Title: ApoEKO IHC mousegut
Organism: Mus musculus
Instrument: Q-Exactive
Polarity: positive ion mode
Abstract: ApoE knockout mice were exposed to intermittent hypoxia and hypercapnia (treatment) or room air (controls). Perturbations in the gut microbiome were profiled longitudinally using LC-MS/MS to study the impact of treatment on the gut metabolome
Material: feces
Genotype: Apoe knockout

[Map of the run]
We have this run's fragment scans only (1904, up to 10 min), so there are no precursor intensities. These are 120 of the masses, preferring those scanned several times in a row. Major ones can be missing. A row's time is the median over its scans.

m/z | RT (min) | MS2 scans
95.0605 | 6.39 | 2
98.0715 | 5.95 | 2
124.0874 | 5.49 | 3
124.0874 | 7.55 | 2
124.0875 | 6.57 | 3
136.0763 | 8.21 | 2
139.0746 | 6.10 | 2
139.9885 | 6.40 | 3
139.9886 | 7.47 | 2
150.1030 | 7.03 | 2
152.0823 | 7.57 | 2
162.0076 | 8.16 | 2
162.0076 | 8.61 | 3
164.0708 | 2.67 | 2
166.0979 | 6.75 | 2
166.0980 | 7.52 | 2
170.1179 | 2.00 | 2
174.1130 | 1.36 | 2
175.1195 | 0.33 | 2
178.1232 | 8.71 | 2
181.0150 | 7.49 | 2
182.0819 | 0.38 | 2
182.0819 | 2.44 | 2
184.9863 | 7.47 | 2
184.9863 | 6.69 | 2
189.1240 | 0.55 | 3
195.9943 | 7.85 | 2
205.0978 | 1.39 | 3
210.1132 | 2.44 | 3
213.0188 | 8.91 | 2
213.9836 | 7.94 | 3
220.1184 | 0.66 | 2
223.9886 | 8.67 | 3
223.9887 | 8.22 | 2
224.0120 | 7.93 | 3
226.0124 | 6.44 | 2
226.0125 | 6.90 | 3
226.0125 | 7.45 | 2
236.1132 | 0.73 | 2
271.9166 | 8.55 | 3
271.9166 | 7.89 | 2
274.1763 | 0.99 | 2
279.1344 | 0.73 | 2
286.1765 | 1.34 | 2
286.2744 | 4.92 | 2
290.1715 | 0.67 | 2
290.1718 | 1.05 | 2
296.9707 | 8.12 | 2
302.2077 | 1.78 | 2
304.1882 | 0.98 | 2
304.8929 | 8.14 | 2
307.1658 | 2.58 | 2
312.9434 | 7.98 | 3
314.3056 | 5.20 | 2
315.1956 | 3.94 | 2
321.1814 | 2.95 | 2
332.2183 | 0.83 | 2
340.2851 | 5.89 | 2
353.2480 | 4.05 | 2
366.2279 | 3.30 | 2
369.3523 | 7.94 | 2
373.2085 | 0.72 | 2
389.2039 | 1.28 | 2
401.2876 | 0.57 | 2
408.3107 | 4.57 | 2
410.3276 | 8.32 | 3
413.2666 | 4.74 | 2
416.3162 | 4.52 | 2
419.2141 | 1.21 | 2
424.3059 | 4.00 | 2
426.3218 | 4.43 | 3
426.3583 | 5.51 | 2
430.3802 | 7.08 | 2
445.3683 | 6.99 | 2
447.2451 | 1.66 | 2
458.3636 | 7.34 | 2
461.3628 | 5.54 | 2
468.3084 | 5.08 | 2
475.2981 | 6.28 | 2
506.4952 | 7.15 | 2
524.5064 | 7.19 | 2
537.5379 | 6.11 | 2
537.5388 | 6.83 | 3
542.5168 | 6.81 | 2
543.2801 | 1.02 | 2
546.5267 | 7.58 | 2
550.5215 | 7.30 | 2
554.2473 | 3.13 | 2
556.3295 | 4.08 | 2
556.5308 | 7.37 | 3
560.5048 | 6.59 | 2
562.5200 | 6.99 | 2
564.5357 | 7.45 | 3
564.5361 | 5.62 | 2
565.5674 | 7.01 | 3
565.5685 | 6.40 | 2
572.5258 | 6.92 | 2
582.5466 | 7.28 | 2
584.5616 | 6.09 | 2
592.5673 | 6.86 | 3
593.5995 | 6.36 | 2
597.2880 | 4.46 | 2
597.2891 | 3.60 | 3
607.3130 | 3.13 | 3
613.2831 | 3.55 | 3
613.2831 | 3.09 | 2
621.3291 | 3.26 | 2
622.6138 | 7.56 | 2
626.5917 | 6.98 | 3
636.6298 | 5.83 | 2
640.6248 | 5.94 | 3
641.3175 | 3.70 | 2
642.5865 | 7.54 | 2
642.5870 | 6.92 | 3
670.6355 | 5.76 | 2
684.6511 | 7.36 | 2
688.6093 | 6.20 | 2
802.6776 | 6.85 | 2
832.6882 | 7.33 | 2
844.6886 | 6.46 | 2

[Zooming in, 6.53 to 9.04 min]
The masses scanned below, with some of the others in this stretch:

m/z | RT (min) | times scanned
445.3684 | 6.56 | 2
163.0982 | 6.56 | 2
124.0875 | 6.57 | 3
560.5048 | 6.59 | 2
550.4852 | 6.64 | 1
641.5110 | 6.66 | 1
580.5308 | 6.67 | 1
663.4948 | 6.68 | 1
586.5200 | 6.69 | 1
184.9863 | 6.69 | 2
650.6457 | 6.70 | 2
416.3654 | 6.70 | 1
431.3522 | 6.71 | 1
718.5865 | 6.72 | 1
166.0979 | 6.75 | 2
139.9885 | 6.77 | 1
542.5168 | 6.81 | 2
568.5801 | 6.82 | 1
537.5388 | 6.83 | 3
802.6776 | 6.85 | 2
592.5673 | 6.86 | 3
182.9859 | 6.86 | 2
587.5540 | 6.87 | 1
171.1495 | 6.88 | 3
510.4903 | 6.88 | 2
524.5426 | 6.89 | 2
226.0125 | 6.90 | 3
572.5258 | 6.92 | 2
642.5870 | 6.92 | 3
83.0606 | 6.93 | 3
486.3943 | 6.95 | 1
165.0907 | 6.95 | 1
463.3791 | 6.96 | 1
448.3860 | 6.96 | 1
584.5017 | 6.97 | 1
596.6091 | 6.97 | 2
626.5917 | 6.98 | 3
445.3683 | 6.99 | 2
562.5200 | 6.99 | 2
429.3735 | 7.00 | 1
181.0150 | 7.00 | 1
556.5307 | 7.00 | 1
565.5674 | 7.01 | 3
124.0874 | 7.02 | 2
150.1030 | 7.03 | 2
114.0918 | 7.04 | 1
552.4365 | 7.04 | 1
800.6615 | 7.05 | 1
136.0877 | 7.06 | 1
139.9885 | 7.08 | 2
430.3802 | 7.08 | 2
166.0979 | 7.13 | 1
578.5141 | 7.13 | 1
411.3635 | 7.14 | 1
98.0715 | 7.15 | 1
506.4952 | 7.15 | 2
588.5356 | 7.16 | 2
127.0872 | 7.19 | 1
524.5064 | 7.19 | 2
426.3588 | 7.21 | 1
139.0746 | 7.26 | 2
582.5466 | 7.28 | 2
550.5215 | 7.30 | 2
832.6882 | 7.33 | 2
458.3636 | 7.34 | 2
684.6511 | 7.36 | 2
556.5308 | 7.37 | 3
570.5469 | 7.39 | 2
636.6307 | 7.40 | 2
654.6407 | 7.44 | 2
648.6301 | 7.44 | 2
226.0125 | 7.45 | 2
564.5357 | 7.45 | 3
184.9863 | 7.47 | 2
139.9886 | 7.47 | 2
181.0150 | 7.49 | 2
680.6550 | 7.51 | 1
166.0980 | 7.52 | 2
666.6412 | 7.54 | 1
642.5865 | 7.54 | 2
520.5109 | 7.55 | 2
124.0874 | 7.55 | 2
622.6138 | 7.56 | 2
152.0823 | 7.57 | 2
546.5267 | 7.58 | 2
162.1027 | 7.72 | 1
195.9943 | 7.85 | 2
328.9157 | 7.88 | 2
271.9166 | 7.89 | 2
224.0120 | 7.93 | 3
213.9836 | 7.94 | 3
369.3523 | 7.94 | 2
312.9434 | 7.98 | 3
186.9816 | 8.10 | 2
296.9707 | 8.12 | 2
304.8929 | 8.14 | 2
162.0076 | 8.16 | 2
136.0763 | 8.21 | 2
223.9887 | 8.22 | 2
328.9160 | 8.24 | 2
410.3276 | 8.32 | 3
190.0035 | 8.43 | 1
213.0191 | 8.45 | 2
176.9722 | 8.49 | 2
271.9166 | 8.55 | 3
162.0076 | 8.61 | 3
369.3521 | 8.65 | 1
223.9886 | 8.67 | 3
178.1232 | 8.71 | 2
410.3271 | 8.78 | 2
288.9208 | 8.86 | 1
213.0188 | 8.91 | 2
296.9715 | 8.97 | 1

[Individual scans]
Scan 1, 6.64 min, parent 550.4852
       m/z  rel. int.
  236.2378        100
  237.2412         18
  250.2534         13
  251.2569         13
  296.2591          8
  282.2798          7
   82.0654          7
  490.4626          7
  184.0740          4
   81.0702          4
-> Low-mass fragments fit 82.0654 C5H8N+. Ranked ion formulas (unconfirmed): C34H64NO4+ 0.31. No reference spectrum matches.

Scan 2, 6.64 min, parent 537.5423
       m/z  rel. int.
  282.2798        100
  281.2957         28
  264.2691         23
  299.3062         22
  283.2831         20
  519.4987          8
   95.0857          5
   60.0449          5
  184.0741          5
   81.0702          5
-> Low-mass fragments fit 95.0857 C7H11+, 60.0449 C2H6NO+. Formula: undetermined. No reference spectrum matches.

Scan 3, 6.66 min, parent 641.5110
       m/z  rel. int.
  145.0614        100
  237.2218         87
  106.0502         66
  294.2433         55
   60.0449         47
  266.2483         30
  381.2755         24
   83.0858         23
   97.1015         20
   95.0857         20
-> Likely formula C36H68N2O7 ([M+H]+, ion C36H69N2O7+). Class: Carboxylic acids and derivatives.
Peak formulas, by exact mass:
381.2755 C21H37N2O4+
294.2433 C18H32NO2+
266.2483 C17H32NO+
237.2218 C16H29O+
145.0614 C5H9N2O3+
106.0502 C3H8NO3+
97.1015 C7H13+
95.0857 C7H11+
83.0858 C6H11+
60.0449 C2H6NO+
Structure candidates for C36H68N2O7 [M+H]+, most likely first:
CC(C)CCCCCCCCCCCC(=O)OC(CCCCCCCCCCC(C)C)CC(=O)NCC(=O)NC(CO)C(=O)O (0.10)
Topostin D (D640), CCCCCCCCCCCCCC(CC(=O)NCC(=O)NC(CO)C(=O)O)OC(=O)CCCCCCCCCCCC(C)C (0.08)
something else (0.82)

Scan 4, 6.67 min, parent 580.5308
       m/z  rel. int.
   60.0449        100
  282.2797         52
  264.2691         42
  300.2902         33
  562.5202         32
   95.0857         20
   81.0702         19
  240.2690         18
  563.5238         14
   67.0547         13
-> A weak lead: Cer 36:2;O3, C36H69NO4, [M+H]+.
Peak formulas, by exact mass:
562.5202 C36H68NO3+ (H2O lost)
300.2902 C18H38NO2+
282.2797 C18H36NO+
264.2691 C18H34N+
240.2690 C16H34N+
95.0857 C7H11+
81.0702 C6H9+
67.0547 C5H7+
60.0449 C2H6NO+

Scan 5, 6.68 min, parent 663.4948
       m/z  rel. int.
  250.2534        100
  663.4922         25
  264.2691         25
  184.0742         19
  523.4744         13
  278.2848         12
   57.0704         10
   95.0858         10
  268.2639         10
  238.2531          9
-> Appears at about the same time as scan 3, and the two masses fit one molecule, C36H68N2O7, as [M+H]+ there and [M+Na]+ here. That would make the ion C36H68N2NaO7+.
Peak formulas, by exact mass:
663.4922 C36H68N2NaO7+ precursor
523.4744 C33H63O4+ (C3H5N2NaO3 lost)
278.2848 C19H36N+
268.2639 C17H34NO+
264.2691 C18H34N+
250.2534 C17H32N+
238.2531 C16H32N+
95.0858 C7H11+
57.0704 C4H9+
Structure candidates for C36H68N2O7 [M+Na]+, most likely first:
CC(C)CCCCCCCCCCCC(=O)OC(CCCCCCCCCCC(C)C)CC(=O)NCC(=O)NC(CO)C(=O)O (0.15)
CC(C)CCCCCCCCCCCC(CC(=O)NCC(=O)NC(CO)C(=O)O)OC(=O)CCCCCCCCCCC(C)C (in silico) (0.03)
Topostin D (D640), CCCCCCCCCCCCCC(CC(=O)NCC(=O)NC(CO)C(=O)O)OC(=O)CCCCCCCCCCCC(C)C (0.03)
NAGlySer 15:0/16:0, CCCCCCCCCCCCCCC(=O)OC(CCCCCCCC)CCCCCCC(=O)NCC(=O)NC(CO)C(=O)O (0.03)
something else (0.76)

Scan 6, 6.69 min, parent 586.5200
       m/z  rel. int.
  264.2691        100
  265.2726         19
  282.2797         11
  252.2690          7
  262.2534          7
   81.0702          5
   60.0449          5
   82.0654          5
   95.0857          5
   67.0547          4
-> A weak lead: Cer 38:5;O2, C38H67NO3, [M+H]+.
Peak formulas, by exact mass:
282.2797 C18H36NO+
264.2691 C18H34N+
262.2534 C18H32N+
252.2690 C17H34N+
95.0857 C7H11+
82.0654 C5H8N+
81.0702 C6H9+
67.0547 C5H7+
60.0449 C2H6NO+

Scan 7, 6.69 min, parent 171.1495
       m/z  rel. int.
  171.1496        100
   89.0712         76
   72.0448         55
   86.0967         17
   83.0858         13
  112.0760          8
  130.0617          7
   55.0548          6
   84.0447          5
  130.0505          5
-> Likely formula C9H18N2O ([M+H]+, ion C9H19N2O+).
Peak formulas, by exact mass:
171.1496 C9H19N2O+ precursor
112.0760 C6H10NO+ (C3H9N lost)
89.0712 C3H9N2O+ (C6H10 lost)
86.0967 C5H12N+ (C4H7NO lost)
84.0447 C4H6NO+ (C5H13N lost)
83.0858 C6H11+ (C3H8N2O lost)
72.0448 C3H6NO+ (C6H13N lost)
55.0548 C4H7+ (C5H12N2O lost)
Structure candidates for C9H18N2O [M+H]+, most likely first:
3-Cyclohexyl-1,1-dimethylurea, CN(C)C(=O)NC1CCCCC1 (0.45)
something else (0.55)

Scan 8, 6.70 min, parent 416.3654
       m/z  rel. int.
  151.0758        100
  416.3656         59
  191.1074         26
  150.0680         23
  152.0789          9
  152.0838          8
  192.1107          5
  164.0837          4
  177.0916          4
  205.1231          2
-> Ranked ion formulas (unconfirmed): C24H51NO2P+ 0.17. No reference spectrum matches.

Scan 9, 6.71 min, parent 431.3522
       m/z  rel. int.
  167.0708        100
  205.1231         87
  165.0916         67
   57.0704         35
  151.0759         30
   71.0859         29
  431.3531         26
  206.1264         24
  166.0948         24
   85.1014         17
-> Best ion formula, uncertain: C28H47O3+. This scan alone may not settle the call.
Peak formulas, by exact mass:
431.3531 C28H47O3+ precursor
205.1231 C13H17O2+
167.0708 C9H11O3+
165.0916 C10H13O2+
151.0759 C9H11O2+
85.1014 C6H13+
71.0859 C5H11+
57.0704 C4H9+
Structure candidates for C28H46O3 [M+H]+, most likely first:
CC(=CCC1=C(O)C(C)=C(C)C(=O)C1=O)CCCC(C)CCCC(C)CCCC(C)C (0.10)
CC1=C(C)C2=C(CCC(C)(CCCC(C)CCCC(C)CCCC(C)C)O2)C(=O)C1=O (0.03)
Cc1c(O)cc2c(c1C)OC(C)(CCCC(C)CCCC(C)CCCC(C)C)CC2=O (0.03)
something else (0.84)

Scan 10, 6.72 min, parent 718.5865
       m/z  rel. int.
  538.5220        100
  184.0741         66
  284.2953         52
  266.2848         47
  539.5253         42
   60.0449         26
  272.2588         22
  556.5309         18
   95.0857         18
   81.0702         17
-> Precursor loses C6H12O6 to 538.5220. Low-mass fragments fit 95.0857 C7H11+, 81.0702 C6H9+, 60.0449 C2H6NO+. Formula: undetermined. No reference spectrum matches.

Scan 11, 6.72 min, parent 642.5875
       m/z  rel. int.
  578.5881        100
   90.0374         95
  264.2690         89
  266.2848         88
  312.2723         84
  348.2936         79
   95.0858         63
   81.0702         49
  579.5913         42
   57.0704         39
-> Likely formula C39H79NO3S ([M+H]+, ion C39H80NO3S+).
Peak formulas, by exact mass:
578.5881 C38H76NO2+ (CH4OS lost)
348.2936 C19H42NO2S+
312.2723 C19H38NS+
266.2848 C18H36N+
264.2690 C18H34N+
95.0858 C7H11+
90.0374 C3H8NS+
81.0702 C6H9+
57.0704 C4H9+

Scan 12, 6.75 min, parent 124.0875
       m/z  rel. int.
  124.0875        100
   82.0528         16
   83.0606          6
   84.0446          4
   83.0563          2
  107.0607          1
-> Best ion formula, uncertain: C6H10N3+.
Peak formulas, by exact mass:
124.0875 C6H10N3+ precursor
107.0607 C6H7N2+ (NH3 lost)
83.0606 C4H7N2+ (C2H3N lost)

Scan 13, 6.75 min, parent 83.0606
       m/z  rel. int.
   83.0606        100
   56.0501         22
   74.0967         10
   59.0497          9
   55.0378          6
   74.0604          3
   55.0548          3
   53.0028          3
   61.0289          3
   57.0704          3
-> Likely formula C4H6N2 ([M+H]+, ion C4H7N2+).

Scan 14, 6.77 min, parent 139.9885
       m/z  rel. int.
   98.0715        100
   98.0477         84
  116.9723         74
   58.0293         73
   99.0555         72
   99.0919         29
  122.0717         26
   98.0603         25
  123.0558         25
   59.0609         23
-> Formula: undetermined. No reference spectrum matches.

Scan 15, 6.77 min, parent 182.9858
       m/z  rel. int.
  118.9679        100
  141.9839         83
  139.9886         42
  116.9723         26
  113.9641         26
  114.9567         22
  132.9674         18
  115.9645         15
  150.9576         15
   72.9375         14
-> Likely inorganic or metal-containing ion.

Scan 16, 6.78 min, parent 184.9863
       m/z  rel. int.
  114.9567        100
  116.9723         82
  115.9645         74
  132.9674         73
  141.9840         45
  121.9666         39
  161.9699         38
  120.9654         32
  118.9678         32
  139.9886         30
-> Likely inorganic or metal-containing ion.

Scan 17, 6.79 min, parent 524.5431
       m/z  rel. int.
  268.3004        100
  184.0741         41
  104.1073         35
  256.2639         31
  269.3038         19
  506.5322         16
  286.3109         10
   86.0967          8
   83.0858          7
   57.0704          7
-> Precursor loses H2O to 506.5322. Low-mass fragments fit 104.1073 C5H14NO+, 86.0967 C5H12N+, 83.0858 C6H11+, 57.0704 C4H9+. Possible markers: 104.1073 (choline). Formula: undetermined. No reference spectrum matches.

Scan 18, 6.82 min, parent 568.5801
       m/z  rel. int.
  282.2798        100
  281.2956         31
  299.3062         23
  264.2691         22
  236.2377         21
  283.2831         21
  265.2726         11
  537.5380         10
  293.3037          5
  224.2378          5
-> Tentatively N-[2-(hexadecanoylamino)ethyl]heptadecanamide, CCCCCCCCCCCCCCCCC(=O)NCCNC(=O)CCCCCCCCCCCCCCC or a related isomer (C35H70N2O2, [M+NH4]+). This scan alone may not settle the call.
Peak formulas, by exact mass:
537.5380 C34H69N2O2+ (CH5N lost)
299.3062 C18H39N2O+
282.2798 C18H36NO+
281.2956 C18H37N2+
264.2691 C18H34N+
236.2377 C16H30N+
224.2378 C15H30N+

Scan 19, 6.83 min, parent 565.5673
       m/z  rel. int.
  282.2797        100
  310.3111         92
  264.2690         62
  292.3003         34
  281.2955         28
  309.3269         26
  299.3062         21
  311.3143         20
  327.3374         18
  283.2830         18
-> Likely N-[2-(hexadecanoylamino)ethyl]octadecanamide, CCCCCCCCCCCCCCCCCC(=O)NCCNC(=O)CCCCCCCCCCCCCCC or a close isomer (C36H72N2O2, [M+H]+).
Peak formulas, by exact mass:
327.3374 C20H43N2O+
310.3111 C20H40NO+
309.3269 C20H41N2+
299.3062 C18H39N2O+
292.3003 C20H38N+
282.2797 C18H36NO+
281.2955 C18H37N2+
264.2690 C18H34N+

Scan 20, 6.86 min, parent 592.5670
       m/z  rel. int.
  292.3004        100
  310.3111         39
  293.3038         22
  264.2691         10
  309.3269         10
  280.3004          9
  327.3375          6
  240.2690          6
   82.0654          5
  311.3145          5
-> C38H73NO3, [M+H]+: Cer 20:1;O2/18:1 or an isomer (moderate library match). Double-bond positions are not determined. Compound class: ceramide.
Peak formulas, by exact mass:
310.3111 C20H40NO+
292.3004 C20H38N+
280.3004 C19H38N+
264.2691 C18H34N+

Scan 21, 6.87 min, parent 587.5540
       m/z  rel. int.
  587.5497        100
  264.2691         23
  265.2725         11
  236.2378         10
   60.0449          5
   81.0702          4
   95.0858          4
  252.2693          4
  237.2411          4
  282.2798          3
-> Low-mass fragments fit 95.0858 C7H11+, 81.0702 C6H9+, 60.0449 C2H6NO+. Formula: undetermined. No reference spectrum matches.

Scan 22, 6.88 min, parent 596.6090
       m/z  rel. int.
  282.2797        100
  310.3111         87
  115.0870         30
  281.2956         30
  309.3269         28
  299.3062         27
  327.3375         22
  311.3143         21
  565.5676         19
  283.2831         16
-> Best ion formula, uncertain: C37H78N3O2+.
Peak formulas, by exact mass:
565.5676 C36H73N2O2+ (CH5N lost)
327.3375 C20H43N2O+
310.3111 C20H40NO+
309.3269 C20H41N2+
299.3062 C18H39N2O+
282.2797 C18H36NO+
281.2956 C18H37N2+
115.0870 C5H11N2O+
Structure candidates for C37H74N2O2 [M+NH4]+, most likely first:
N-[2-(heptadecanoylamino)ethyl]octadecanamide, CCCCCCCCCCCCCCCCCC(=O)NCCNC(=O)CCCCCCCCCCCCCCCC (0.50)
something else (0.50)

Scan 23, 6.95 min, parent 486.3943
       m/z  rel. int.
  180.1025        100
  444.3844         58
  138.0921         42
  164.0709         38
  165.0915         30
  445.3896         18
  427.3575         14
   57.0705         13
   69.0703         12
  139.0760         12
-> Likely formula C31H51NO3 ([M+H]+, ion C31H52NO3+).
Peak formulas, by exact mass:
444.3844 C29H50NO2+ (C2H2O lost)
427.3575 C29H47O2+ (C2H5NO lost)
180.1025 C10H14NO2+
165.0915 C10H13O2+
164.0709 C9H10NO2+
139.0760 C8H11O2+
138.0921 C8H12NO+
69.0703 C5H9+
57.0705 C4H9+

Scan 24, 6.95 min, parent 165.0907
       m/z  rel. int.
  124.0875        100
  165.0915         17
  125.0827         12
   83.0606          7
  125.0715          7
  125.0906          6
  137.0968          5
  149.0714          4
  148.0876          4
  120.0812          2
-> Likely formula C10H12O2 ([M+H]+, ion C10H13O2+).

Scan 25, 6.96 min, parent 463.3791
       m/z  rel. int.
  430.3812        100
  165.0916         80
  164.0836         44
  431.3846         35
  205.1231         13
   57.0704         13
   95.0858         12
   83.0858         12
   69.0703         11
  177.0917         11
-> Best ion formula, uncertain: C29H51O4+. This ion alone may not settle the call.
Peak formulas, by exact mass:
205.1231 C13H17O2+
177.0917 C11H13O2+
165.0916 C10H13O2+
164.0836 C10H12O2+•
95.0858 C7H11+
83.0858 C6H11+
69.0703 C5H9+
57.0704 C4H9+

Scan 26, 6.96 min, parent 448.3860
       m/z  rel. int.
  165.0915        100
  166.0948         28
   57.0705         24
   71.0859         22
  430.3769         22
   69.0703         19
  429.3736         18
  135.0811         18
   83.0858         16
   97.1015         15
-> Precursor loses H2O to 430.3769. Low-mass fragments fit 135.0811 C9H11O+, 97.1015 C7H13+, 83.0858 C6H11+, 71.0859 C5H11+, 69.0703 C5H9+, 57.0705 C4H9+. Formula: undetermined. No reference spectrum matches.

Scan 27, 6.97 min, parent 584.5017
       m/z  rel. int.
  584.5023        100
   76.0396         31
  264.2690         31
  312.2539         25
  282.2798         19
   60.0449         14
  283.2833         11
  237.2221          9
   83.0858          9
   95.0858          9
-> Best ion formula, uncertain: C36H67NNaO3+. This ion alone may not settle the call.
Peak formulas, by exact mass:
584.5023 C36H67NNaO3+ precursor
312.2539 C18H34NO3+
282.2798 C18H36NO+
264.2690 C18H34N+
237.2221 C16H29O+
95.0858 C7H11+
83.0858 C6H11+
76.0396 C2H6NO2+
60.0449 C2H6NO+

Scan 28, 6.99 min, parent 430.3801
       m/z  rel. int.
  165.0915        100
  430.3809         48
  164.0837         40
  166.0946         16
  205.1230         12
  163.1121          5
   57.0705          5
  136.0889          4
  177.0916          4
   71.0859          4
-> Low-mass fragments fit 163.1121 C11H15O+. Formula: undetermined. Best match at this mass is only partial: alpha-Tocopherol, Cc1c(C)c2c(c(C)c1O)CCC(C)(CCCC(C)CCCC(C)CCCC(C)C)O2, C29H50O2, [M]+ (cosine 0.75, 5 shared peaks).

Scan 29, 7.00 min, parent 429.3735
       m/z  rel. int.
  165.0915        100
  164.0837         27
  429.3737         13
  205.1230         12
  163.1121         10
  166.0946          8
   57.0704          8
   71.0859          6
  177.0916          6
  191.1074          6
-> The ion is C29H49O2+. Class: Prenol lipids.
Peak formulas, by exact mass:
429.3737 C29H49O2+ precursor
205.1230 C13H17O2+
191.1074 C12H15O2+
177.0916 C11H13O2+
165.0915 C10H13O2+
164.0837 C10H12O2+•
163.1121 C11H15O+
71.0859 C5H11+
57.0704 C4H9+

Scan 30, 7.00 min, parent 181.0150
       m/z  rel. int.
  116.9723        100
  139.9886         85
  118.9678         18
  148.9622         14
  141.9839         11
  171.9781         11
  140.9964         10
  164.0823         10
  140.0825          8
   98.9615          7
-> Likely inorganic or metal-containing ion.

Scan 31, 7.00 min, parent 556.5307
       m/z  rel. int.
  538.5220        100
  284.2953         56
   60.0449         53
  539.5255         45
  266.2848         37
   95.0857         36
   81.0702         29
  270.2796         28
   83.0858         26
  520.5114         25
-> Likely formula C34H69NO4 ([M+H]+, ion C34H70NO4+). Class: Sphingolipids.
Peak formulas, by exact mass:
538.5220 C34H68NO3+ (H2O lost)
520.5114 C34H66NO2+ (2 H2O lost)
284.2953 C18H38NO+
270.2796 C17H36NO+
266.2848 C18H36N+
95.0857 C7H11+
83.0858 C6H11+
81.0702 C6H9+
60.0449 C2H6NO+

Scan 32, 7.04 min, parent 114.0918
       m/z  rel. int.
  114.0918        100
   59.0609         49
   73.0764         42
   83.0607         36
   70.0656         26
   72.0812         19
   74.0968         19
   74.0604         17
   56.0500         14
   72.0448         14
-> Likely formula C6H11NO ([M+H]+, ion C6H12NO+).
Peak formulas, by exact mass:
114.0918 C6H12NO+ precursor
74.0604 C3H8NO+ (C3H4 lost)
72.0812 C4H10N+ (C2H2O lost)
72.0448 C3H6NO+ (C3H6 lost)
70.0656 C4H8N+ (C2H4O lost)
56.0500 C3H6N+ (C3H6O lost)
Structure candidates for C6H11NO [M+H]+, most likely first:
Caprolactam, OC1=NCCCCC1 (0.48)
3-iminohexan-2-one, CCCC(=N)C(C)=O (0.06)
something else (0.46)

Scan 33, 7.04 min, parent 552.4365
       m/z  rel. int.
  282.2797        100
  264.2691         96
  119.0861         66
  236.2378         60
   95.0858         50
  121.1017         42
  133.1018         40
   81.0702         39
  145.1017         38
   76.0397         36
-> Low-mass fragments fit 145.1017 C11H13+, 133.1018 C10H13+, 121.1017 C9H13+, 119.0861 C9H11+, 95.0858 C7H11+, 81.0702 C6H9+, 76.0397 C2H6NO2+. Formula: undetermined. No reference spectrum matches.

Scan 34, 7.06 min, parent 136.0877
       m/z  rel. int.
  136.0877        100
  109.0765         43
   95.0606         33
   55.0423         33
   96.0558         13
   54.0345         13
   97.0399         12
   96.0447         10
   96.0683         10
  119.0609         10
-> The ion is C7H10N3+.
Peak formulas, by exact mass:
136.0877 C7H10N3+ precursor
119.0609 C7H7N2+ (NH3 lost)
109.0765 C6H9N2+ (HCN lost)
96.0558 C4H6N3+ (C3H4 lost)
95.0606 C5H7N2+ (C2H3N lost)
54.0345 C3H4N+ (C4H6N2 lost)

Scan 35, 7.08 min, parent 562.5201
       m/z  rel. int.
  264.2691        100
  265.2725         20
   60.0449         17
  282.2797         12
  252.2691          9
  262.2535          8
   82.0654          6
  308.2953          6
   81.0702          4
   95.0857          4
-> ceramide; Cer 18:1;O2/18:2; C36H67NO3; [M+H]+.
Peak formulas, by exact mass:
308.2953 C20H38NO+
282.2797 C18H36NO+
264.2691 C18H34N+
262.2535 C18H32N+
252.2691 C17H34N+
95.0857 C7H11+
82.0654 C5H8N+
81.0702 C6H9+
60.0449 C2H6NO+

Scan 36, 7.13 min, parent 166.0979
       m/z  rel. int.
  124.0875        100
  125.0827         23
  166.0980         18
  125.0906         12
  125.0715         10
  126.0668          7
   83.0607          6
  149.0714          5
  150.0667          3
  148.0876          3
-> Likely formula C8H11N3O ([M+H]+, ion C8H12N3O+).
Peak formulas, by exact mass:
166.0980 C8H12N3O+ precursor
149.0714 C8H9N2O+ (NH3 lost)
126.0668 C5H8N3O+ (C3H4 lost)
125.0715 C6H9N2O+ (C2H3N lost)
124.0875 C6H10N3+ (C2H2O lost)
83.0607 C4H7N2+ (C4H5NO lost)
Structure candidates for C8H11N3O [M+H]+, most likely first:
N-(2,5-dimethylpyrimidin-4-yl)acetamide, CC(=O)Nc1nc(C)ncc1C (in silico) (0.09)
CC(=O)Nc1cnc(C)nc1C (in silico) (0.04)
CC(=O)Nc1nc(C)cnc1C (in silico) (0.04)
something else (0.83)

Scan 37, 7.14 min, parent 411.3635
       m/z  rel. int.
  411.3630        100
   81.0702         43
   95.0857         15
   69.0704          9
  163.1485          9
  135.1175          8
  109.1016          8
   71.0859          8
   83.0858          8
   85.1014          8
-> Likely formula C29H46O ([M+H]+, ion C29H47O+). Class: Steroids and steroid derivatives.
Peak formulas, by exact mass:
411.3630 C29H47O+ precursor
163.1485 C12H19+
135.1175 C10H15+
109.1016 C8H13+
95.0857 C7H11+
85.1014 C6H13+
83.0858 C6H11+
81.0702 C6H9+
71.0859 C5H11+
69.0704 C5H9+
Structure candidates, most likely first:
Stigmasta-3,5-dien-7-one, CCC(CCC(C)C1CCC2C3C(=O)C=C4C=CCCC4(C)C3CCC12C)C(C)C as [M+H]+ (0.32)
CCC(CCC(C)C1CCC2C3C(=O)C=C4CC(O)CCC4(C)C3CCC12C)C(C)C as [M+H-H2O]+ (0.06)
Stigmasta-4,6-dien-3-one, CCC(CCC(C)C1CCC2C3C=CC4=CC(=O)CCC4(C)C3CCC12C)C(C)C as [M+H]+ (0.04)
something else (0.58)

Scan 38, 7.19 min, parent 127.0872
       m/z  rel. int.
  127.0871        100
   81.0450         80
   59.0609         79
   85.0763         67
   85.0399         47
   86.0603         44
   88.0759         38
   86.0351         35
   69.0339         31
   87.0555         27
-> The ion is C6H11N2O+.
Peak formulas, by exact mass:
127.0871 C6H11N2O+ precursor
88.0759 C4H10NO+ (C2HN lost)
87.0555 C3H7N2O+ (C3H4 lost)
86.0603 C4H8NO+ (C2H3N lost)
85.0763 C4H9N2+ (C2H2O lost)
85.0399 C3H5N2O+ (C3H6 lost)
81.0450 C4H5N2+ (C2H6O lost)
69.0339 C4H5O+ (C2H6N2 lost)
59.0609 C2H7N2+ (C4H4O lost)

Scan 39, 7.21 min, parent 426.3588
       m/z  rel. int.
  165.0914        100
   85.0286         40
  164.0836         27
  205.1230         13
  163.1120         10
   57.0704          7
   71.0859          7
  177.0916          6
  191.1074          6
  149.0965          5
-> The ion is best explained as C25H48NO4+.
Peak formulas, by exact mass:
205.1230 C13H17O2+
191.1074 C12H15O2+
177.0916 C11H13O2+
165.0914 C10H13O2+
164.0836 C10H12O2+•
163.1120 C11H15O+
149.0965 C10H13O+
85.0286 C4H5O2+
71.0859 C5H11+
57.0704 C4H9+

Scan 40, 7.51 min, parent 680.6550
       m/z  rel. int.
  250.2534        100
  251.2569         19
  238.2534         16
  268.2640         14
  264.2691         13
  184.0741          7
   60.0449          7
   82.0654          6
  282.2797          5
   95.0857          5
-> Likely formula C43H85NO4 ([M+H]+, ion C43H86NO4+).
Peak formulas, by exact mass:
282.2797 C18H36NO+
268.2640 C17H34NO+
264.2691 C18H34N+
250.2534 C17H32N+
238.2534 C16H32N+
95.0857 C7H11+
82.0654 C5H8N+
60.0449 C2H6NO+

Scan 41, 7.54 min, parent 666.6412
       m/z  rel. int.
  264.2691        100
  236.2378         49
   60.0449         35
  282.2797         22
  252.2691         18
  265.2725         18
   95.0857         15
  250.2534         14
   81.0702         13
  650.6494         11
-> Likely formula C42H83NO4 ([M+H]+, ion C42H84NO4+).
Peak formulas, by exact mass:
282.2797 C18H36NO+
264.2691 C18H34N+
252.2691 C17H34N+
250.2534 C17H32N+
236.2378 C16H30N+
95.0857 C7H11+
81.0702 C6H9+
60.0449 C2H6NO+

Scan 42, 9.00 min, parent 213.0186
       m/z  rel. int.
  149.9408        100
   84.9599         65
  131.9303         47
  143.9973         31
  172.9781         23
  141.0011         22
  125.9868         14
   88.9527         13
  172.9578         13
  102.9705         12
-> Likely inorganic or metal-containing ion.

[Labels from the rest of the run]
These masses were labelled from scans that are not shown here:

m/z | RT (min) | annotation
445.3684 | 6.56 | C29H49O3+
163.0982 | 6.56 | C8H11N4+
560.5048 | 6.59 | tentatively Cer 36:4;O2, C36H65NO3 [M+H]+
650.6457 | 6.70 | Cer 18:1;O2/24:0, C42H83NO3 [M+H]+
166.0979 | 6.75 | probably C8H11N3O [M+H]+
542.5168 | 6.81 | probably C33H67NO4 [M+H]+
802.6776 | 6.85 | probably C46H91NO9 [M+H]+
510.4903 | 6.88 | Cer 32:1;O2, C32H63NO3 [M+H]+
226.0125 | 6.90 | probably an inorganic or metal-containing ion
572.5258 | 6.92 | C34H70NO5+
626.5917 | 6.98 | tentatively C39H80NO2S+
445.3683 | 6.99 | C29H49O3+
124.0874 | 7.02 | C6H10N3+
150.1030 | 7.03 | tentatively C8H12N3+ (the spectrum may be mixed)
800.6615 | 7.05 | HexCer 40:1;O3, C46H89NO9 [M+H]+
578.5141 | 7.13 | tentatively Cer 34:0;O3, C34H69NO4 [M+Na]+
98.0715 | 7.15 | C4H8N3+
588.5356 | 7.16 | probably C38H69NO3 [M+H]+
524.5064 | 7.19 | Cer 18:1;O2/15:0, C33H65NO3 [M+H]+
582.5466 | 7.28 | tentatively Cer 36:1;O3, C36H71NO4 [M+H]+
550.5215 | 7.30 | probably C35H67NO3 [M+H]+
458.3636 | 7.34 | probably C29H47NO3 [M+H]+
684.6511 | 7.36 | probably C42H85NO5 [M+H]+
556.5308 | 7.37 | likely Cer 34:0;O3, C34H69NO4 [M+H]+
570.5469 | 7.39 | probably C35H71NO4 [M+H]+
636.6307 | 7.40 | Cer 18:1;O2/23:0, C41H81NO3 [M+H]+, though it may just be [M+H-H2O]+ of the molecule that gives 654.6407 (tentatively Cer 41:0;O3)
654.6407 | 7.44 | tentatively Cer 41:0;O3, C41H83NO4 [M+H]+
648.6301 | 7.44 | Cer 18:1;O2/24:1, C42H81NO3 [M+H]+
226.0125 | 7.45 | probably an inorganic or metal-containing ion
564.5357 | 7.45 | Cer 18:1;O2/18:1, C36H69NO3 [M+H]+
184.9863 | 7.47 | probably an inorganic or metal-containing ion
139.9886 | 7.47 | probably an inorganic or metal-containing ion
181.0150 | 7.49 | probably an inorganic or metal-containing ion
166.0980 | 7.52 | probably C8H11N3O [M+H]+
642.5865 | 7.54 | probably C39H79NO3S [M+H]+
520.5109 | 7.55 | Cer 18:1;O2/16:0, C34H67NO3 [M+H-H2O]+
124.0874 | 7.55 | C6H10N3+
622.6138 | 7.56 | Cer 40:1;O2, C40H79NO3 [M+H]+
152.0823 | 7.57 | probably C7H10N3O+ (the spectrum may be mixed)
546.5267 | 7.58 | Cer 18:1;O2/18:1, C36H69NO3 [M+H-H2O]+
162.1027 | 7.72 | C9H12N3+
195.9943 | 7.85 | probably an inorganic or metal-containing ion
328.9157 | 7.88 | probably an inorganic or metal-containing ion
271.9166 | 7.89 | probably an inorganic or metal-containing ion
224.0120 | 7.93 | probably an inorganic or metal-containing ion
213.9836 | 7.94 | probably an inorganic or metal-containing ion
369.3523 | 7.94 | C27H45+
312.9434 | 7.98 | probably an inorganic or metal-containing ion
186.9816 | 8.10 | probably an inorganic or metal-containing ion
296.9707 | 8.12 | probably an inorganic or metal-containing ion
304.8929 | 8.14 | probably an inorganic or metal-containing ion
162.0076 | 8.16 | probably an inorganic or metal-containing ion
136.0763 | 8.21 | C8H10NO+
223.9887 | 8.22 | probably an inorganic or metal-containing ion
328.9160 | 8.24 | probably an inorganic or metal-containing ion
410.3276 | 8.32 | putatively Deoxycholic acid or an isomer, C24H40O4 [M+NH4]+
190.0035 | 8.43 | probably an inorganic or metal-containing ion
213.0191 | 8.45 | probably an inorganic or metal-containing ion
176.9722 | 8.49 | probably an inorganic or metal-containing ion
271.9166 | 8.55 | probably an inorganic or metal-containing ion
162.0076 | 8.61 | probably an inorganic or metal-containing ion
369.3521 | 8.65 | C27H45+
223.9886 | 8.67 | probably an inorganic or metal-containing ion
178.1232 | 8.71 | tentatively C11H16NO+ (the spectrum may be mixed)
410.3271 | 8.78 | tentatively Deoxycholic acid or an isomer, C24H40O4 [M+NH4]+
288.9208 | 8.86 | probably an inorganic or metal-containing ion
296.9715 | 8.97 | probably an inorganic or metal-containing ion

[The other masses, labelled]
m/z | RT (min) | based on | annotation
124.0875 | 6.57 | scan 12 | tentatively C6H10N3+
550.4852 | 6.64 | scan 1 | not assigned
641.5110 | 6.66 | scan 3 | probably C36H68N2O7 [M+H]+
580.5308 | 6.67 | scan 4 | tentatively Cer 36:2;O3, C36H69NO4 [M+H]+
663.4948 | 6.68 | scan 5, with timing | probably [M+Na]+ of the molecule that gives 641.5110 (C36H68N2O7)
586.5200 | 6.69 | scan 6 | tentatively Cer 38:5;O2, C38H67NO3 [M+H]+
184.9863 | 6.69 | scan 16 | probably an inorganic or metal-containing ion
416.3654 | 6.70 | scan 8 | not assigned
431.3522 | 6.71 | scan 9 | tentatively C28H47O3+
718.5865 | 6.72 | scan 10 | not assigned
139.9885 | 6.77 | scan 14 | not assigned
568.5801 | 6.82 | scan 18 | tentatively N-[2-(hexadecanoylamino)ethyl]heptadecanamide or an isomer, C35H70N2O2 [M+NH4]+, usually a lab contaminant
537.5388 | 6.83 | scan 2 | not assigned
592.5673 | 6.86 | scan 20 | tentatively Cer 20:1;O2/18:1 or an isomer, C38H73NO3 [M+H]+
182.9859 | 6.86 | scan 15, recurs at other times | probably an inorganic or metal-containing ion (perhaps background, or a peak's tail)
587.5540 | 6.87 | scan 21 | not assigned
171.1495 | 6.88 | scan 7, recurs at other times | probably C9H18N2O [M+H]+ (perhaps background, or a peak's tail)
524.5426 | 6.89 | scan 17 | not assigned
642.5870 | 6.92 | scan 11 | probably C39H79NO3S [M+H]+
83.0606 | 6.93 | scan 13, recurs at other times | probably C4H6N2 [M+H]+ (perhaps background, or a peak's tail)
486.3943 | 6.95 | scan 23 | probably C31H51NO3 [M+H]+
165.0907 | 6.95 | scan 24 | probably C10H12O2 [M+H]+
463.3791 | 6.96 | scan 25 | tentatively C29H51O4+
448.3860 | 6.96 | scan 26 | not assigned
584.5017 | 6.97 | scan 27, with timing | probably [M+Na]+ of the molecule that gives 562.5200 (Cer 18:1;O2/18:2)
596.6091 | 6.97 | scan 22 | tentatively C37H78N3O2+
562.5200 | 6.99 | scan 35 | Cer 18:1;O2/18:2, C36H67NO3 [M+H]+
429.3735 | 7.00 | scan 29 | C29H49O2+
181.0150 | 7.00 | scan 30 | probably an inorganic or metal-containing ion
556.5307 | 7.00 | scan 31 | probably C34H69NO4 [M+H]+
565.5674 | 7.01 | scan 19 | likely N-[2-(hexadecanoylamino)ethyl]octadecanamide or an isomer, C36H72N2O2 [M+H]+, usually a lab contaminant
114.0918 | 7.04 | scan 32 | probably C6H11NO [M+H]+
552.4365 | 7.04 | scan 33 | not assigned
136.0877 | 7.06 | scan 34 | C7H10N3+
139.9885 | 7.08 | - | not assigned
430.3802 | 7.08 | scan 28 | not assigned
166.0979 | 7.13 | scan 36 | probably C8H11N3O [M+H]+
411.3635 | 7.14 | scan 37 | probably C29H46O [M+H]+
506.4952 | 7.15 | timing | probably [M+H-H2O]+ of the molecule that gives 524.5064 (Cer 18:1;O2/15:0)
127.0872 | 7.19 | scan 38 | C6H11N2O+
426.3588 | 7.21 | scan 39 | C25H48NO4+
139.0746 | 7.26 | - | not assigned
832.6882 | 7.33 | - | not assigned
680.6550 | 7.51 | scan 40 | probably C43H85NO4 [M+H]+
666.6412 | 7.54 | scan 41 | probably C42H83NO4 [M+H]+
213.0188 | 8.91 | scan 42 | probably an inorganic or metal-containing ion

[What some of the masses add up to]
- At 6.66 min, 2 masses probably come from one molecule, C36H68N2O7: 641.5110 [M+H]+ and 663.4948 [M+Na]+.
- At 6.99 min, 2 masses probably come from one molecule, Cer 18:1;O2/18:2 (C36H67NO3): 562.5200 [M+H]+ and 584.5017 [M+Na]+.
- At 7.19 min, 2 masses probably come from one molecule, Cer 18:1;O2/15:0 (C33H65NO3): 524.5064 [M+H]+ and 506.4952 [M+H-H2O]+.